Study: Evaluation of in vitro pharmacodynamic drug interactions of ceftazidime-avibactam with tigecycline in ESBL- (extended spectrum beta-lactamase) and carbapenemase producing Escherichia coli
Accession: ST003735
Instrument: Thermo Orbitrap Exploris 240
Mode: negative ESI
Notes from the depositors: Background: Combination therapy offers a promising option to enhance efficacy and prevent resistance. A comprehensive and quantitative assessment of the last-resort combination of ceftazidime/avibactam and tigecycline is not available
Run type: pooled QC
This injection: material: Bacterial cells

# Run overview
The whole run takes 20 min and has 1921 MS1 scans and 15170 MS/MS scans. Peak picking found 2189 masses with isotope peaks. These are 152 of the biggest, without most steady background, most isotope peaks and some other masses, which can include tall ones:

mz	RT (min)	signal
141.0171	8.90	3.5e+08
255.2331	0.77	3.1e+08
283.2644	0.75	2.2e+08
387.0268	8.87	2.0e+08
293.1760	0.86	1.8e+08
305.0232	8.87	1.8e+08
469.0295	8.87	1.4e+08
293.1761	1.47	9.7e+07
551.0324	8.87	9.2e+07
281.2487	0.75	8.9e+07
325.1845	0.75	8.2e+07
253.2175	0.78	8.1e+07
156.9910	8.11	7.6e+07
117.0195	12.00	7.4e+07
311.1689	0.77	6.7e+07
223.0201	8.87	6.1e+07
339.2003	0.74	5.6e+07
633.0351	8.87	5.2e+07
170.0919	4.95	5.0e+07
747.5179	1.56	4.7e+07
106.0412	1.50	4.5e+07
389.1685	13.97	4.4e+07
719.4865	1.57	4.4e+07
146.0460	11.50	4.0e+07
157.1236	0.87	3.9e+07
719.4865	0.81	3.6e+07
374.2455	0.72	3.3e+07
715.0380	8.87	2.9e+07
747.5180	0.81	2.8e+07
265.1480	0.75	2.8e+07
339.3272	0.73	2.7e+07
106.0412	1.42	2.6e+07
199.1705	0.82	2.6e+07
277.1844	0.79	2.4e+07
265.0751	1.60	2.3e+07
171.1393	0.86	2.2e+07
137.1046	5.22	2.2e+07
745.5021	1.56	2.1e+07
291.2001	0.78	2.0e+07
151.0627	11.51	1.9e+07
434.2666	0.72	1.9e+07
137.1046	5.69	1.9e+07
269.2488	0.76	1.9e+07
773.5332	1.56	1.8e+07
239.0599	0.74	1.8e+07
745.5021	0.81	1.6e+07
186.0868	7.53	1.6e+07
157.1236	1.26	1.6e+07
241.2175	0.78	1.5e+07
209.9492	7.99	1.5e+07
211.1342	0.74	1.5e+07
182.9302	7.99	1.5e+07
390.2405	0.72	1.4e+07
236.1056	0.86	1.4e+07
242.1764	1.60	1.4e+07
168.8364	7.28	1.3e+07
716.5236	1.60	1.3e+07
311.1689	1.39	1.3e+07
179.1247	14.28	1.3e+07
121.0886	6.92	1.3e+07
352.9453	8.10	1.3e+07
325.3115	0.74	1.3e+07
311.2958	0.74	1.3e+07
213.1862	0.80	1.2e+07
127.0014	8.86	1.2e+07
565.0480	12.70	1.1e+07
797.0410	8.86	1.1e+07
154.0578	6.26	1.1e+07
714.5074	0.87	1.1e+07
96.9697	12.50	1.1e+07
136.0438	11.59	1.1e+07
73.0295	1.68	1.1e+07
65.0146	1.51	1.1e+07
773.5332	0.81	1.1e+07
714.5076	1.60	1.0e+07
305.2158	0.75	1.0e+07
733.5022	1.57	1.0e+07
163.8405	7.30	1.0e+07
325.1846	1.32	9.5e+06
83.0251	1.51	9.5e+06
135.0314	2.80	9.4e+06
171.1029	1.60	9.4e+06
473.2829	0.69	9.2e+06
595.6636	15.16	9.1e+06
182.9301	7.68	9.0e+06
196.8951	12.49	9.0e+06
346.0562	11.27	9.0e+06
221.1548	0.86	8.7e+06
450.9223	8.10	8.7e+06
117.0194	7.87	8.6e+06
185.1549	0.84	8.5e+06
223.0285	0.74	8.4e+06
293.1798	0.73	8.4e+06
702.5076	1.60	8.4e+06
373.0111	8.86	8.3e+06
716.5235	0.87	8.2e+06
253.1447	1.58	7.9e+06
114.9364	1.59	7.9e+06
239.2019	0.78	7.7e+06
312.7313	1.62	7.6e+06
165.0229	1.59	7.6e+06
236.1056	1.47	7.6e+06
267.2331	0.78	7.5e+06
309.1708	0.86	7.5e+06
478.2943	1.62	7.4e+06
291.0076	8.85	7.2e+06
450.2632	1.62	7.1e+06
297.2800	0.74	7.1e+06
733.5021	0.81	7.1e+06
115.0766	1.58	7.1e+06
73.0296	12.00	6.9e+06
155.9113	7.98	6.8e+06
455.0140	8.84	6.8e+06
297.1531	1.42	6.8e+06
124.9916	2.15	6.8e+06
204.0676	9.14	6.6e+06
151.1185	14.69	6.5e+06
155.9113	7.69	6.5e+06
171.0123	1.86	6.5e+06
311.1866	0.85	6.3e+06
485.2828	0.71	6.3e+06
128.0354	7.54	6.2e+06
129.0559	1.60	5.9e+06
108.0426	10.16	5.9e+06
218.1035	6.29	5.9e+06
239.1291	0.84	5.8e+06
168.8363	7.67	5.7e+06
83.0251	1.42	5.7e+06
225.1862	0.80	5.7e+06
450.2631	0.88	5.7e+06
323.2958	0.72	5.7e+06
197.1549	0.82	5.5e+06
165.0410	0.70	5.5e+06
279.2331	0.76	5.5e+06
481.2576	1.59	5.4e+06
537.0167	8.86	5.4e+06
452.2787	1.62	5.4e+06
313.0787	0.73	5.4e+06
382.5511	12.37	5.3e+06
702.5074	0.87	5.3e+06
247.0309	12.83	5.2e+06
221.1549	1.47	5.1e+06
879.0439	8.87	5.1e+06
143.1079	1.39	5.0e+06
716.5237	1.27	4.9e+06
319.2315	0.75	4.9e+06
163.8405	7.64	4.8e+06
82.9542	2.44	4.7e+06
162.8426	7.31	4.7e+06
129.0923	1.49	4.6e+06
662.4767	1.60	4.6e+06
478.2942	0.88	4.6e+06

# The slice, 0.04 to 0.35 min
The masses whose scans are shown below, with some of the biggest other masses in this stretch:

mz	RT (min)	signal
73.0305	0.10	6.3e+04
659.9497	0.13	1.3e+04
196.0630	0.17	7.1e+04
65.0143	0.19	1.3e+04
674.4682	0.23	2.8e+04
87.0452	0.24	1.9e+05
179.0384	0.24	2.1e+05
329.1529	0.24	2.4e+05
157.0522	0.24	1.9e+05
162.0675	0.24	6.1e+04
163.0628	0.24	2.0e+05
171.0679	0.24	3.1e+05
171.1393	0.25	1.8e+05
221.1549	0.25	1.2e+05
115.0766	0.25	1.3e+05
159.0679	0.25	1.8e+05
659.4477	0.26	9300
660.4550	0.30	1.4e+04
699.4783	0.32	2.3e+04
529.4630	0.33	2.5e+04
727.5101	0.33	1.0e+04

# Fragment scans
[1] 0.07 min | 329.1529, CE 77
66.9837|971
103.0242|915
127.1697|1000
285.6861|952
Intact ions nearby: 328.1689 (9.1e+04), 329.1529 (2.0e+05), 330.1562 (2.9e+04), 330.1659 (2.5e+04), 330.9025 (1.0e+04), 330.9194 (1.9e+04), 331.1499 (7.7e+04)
Ion formula C17H26ClO4-; adduct and structure open. This ion alone may not settle the call. Much of the strong signal is not assigned to this ion.

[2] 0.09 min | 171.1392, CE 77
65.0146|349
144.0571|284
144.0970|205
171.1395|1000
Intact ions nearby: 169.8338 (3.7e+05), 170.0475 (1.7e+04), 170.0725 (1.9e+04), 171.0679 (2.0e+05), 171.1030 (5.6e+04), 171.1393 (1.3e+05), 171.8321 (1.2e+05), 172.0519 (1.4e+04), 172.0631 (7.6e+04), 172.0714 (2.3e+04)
Ion formula C10H19O2-; adduct and structure open. The spectrum may be mixed.

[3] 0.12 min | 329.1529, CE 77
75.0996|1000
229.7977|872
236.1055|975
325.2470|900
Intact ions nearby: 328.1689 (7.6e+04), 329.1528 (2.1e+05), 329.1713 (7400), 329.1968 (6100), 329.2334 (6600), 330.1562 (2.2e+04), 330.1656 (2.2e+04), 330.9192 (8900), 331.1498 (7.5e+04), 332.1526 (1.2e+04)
Ion formula C17H26ClO4-; adduct and structure open. This ion alone may not settle the call. Much of the strong signal is not assigned to this ion.

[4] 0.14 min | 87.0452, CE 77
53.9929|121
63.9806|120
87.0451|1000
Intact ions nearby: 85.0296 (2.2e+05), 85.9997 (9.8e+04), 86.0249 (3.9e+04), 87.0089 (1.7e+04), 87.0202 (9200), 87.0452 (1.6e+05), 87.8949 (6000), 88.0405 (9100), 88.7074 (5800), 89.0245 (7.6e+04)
Best ion formula, uncertain: C4H7O2-. This scan alone may not settle the call.

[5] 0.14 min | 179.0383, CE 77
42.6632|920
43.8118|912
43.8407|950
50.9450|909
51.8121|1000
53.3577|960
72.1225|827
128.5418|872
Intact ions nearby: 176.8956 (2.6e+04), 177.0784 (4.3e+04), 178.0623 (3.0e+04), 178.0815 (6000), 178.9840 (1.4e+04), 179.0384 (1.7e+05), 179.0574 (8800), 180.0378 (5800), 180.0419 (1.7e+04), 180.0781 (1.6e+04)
Best ion formula, uncertain: C6H11O4S-. This scan alone may not settle the call. Much of the strong signal is not assigned to this ion.

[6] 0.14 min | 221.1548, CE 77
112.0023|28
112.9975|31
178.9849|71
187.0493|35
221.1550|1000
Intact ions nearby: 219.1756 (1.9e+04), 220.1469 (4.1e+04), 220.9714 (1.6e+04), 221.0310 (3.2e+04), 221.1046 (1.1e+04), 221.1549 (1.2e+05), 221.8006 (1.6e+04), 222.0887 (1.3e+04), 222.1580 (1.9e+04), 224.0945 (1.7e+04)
Ion formula C14H21O2-; adduct and structure open. Possibly formed in the source.

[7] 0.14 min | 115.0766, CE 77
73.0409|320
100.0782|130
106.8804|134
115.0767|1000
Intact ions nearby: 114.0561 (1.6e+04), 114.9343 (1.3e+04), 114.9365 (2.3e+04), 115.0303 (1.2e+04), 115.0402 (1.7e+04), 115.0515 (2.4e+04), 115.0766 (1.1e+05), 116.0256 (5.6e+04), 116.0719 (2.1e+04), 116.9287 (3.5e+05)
Ion formula C6H11O2-; adduct and structure open.

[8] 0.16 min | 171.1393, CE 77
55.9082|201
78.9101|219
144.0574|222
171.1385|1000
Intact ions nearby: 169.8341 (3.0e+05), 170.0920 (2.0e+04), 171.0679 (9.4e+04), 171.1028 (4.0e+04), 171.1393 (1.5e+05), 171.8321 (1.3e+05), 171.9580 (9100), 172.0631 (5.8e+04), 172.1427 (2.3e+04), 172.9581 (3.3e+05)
Best ion formula, uncertain: C10H19O2-.

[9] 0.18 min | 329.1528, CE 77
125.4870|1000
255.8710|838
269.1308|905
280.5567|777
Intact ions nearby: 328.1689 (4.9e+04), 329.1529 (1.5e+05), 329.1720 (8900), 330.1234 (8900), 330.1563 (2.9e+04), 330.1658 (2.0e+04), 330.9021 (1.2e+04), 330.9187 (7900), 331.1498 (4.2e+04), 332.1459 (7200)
Ion formula C17H26ClO4-; adduct and structure open. This ion alone may not settle the call. Much of the strong signal is not assigned to this ion.

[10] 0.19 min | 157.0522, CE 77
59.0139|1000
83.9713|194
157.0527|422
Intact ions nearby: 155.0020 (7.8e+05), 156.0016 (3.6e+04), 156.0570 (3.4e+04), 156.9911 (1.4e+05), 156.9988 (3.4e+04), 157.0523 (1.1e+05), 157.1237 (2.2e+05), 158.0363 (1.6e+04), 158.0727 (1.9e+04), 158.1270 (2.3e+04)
Ion formula C8H5N4-; adduct and structure open. This scan alone may not settle the call. The spectrum may be mixed.

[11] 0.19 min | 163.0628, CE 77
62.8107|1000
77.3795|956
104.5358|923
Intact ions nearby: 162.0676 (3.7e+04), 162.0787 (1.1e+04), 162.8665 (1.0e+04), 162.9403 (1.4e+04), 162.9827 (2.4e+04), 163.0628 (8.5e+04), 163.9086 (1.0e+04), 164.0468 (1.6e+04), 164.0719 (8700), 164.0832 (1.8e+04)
Ion formula C7H7N4O-; adduct and structure open. This scan alone may not settle the call. Much of the strong signal is not assigned to this ion.

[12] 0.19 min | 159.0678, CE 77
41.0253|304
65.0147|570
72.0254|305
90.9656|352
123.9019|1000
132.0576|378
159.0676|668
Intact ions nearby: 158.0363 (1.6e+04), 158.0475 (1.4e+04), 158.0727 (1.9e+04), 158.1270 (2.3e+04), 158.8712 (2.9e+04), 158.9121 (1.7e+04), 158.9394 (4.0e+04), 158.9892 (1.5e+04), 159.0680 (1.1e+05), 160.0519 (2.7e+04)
Ion formula C8H7N4-; adduct and structure open. This scan alone may not settle the call. Much of the strong signal is not assigned to this ion. The spectrum may be mixed.

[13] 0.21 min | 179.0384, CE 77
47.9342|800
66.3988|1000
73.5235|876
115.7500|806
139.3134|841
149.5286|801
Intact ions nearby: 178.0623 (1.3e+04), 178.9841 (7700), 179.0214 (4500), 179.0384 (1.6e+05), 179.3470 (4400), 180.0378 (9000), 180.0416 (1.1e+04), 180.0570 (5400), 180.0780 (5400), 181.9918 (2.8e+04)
Best ion formula, uncertain: C6H11O4S-. This scan alone may not settle the call. Much of the strong signal is not assigned to this ion.

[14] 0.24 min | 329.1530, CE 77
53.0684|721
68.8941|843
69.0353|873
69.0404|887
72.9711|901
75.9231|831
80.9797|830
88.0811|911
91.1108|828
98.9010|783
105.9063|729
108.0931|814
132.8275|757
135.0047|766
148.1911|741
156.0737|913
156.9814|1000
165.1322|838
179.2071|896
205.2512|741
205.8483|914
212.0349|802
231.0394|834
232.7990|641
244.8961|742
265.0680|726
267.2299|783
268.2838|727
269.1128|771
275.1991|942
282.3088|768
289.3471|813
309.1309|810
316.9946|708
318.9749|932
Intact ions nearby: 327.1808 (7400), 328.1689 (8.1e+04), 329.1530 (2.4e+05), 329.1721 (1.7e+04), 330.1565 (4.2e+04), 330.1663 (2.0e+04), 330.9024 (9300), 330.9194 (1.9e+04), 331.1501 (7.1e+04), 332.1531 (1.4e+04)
Best ion formula, uncertain: C17H26ClO4-. This scan alone may not settle the call. Much of the strong signal is not assigned to this ion.

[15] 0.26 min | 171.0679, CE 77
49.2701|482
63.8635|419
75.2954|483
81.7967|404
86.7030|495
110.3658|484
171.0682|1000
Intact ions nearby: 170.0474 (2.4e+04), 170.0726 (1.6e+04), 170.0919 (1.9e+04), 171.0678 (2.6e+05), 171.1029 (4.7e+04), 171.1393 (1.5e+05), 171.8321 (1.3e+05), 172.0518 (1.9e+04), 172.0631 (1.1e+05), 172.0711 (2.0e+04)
Ion formula C9H7N4-; adduct and structure open. This scan alone may not settle the call.

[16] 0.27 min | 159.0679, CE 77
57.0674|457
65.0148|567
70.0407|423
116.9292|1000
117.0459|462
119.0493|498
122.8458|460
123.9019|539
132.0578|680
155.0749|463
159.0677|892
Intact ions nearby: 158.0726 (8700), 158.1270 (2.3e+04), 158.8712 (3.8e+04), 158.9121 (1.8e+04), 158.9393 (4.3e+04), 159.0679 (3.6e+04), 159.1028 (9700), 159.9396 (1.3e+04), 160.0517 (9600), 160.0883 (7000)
Best ion formula, uncertain: C8H7N4-. This scan alone may not settle the call. The spectrum may be mixed.

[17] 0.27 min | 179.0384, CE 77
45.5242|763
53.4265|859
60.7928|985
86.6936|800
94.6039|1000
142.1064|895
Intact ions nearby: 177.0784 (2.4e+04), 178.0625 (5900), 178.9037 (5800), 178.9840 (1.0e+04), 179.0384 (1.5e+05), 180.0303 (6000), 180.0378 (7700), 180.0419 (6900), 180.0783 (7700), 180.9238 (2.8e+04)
Best ion formula, uncertain: C6H11O4S-. This scan alone may not settle the call. Much of the strong signal is not assigned to this ion.

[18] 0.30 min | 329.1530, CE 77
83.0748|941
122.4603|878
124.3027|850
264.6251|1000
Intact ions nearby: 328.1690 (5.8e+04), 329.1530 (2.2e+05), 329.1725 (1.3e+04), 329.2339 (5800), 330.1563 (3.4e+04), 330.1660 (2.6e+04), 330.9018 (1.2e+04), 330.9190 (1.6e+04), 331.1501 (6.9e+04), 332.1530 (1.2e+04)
Best ion formula, uncertain: C17H26ClO4-. This scan alone may not settle the call. Much of the strong signal is not assigned to this ion.

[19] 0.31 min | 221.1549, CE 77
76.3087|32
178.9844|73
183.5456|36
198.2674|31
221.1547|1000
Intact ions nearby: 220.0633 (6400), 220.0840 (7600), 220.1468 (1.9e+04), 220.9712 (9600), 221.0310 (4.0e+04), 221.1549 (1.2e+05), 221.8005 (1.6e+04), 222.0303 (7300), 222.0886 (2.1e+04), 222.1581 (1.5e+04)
Best ion formula, uncertain: C14H21O2-. This scan alone may not settle the call.

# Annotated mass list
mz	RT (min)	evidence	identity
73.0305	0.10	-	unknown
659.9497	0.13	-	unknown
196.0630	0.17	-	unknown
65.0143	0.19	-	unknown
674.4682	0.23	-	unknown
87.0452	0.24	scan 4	tentatively C4H7O2-
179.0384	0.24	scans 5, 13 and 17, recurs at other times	tentatively C6H11O4S- (the spectrum may be mixed) (perhaps background, or a peak's tail)
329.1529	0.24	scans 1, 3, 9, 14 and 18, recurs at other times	probably C17H26ClO4- (the spectrum may be mixed) (perhaps background, or a peak's tail)
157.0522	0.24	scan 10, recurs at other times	probably C8H5N4- (the spectrum may be mixed) (perhaps background, or a peak's tail)
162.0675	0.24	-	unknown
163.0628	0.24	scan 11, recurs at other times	probably C7H7N4O- (the spectrum may be mixed) (perhaps background, or a peak's tail)
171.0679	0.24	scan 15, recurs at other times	probably C9H7N4- (perhaps background, or a peak's tail)
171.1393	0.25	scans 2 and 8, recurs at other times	probably C10H19O2- (the spectrum may be mixed) (perhaps background, or a peak's tail)
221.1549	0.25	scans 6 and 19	probably C14H21O2-
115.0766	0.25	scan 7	probably C6H11O2-
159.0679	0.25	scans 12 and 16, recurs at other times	probably C8H7N4- (the spectrum may be mixed) (perhaps background, or a peak's tail)
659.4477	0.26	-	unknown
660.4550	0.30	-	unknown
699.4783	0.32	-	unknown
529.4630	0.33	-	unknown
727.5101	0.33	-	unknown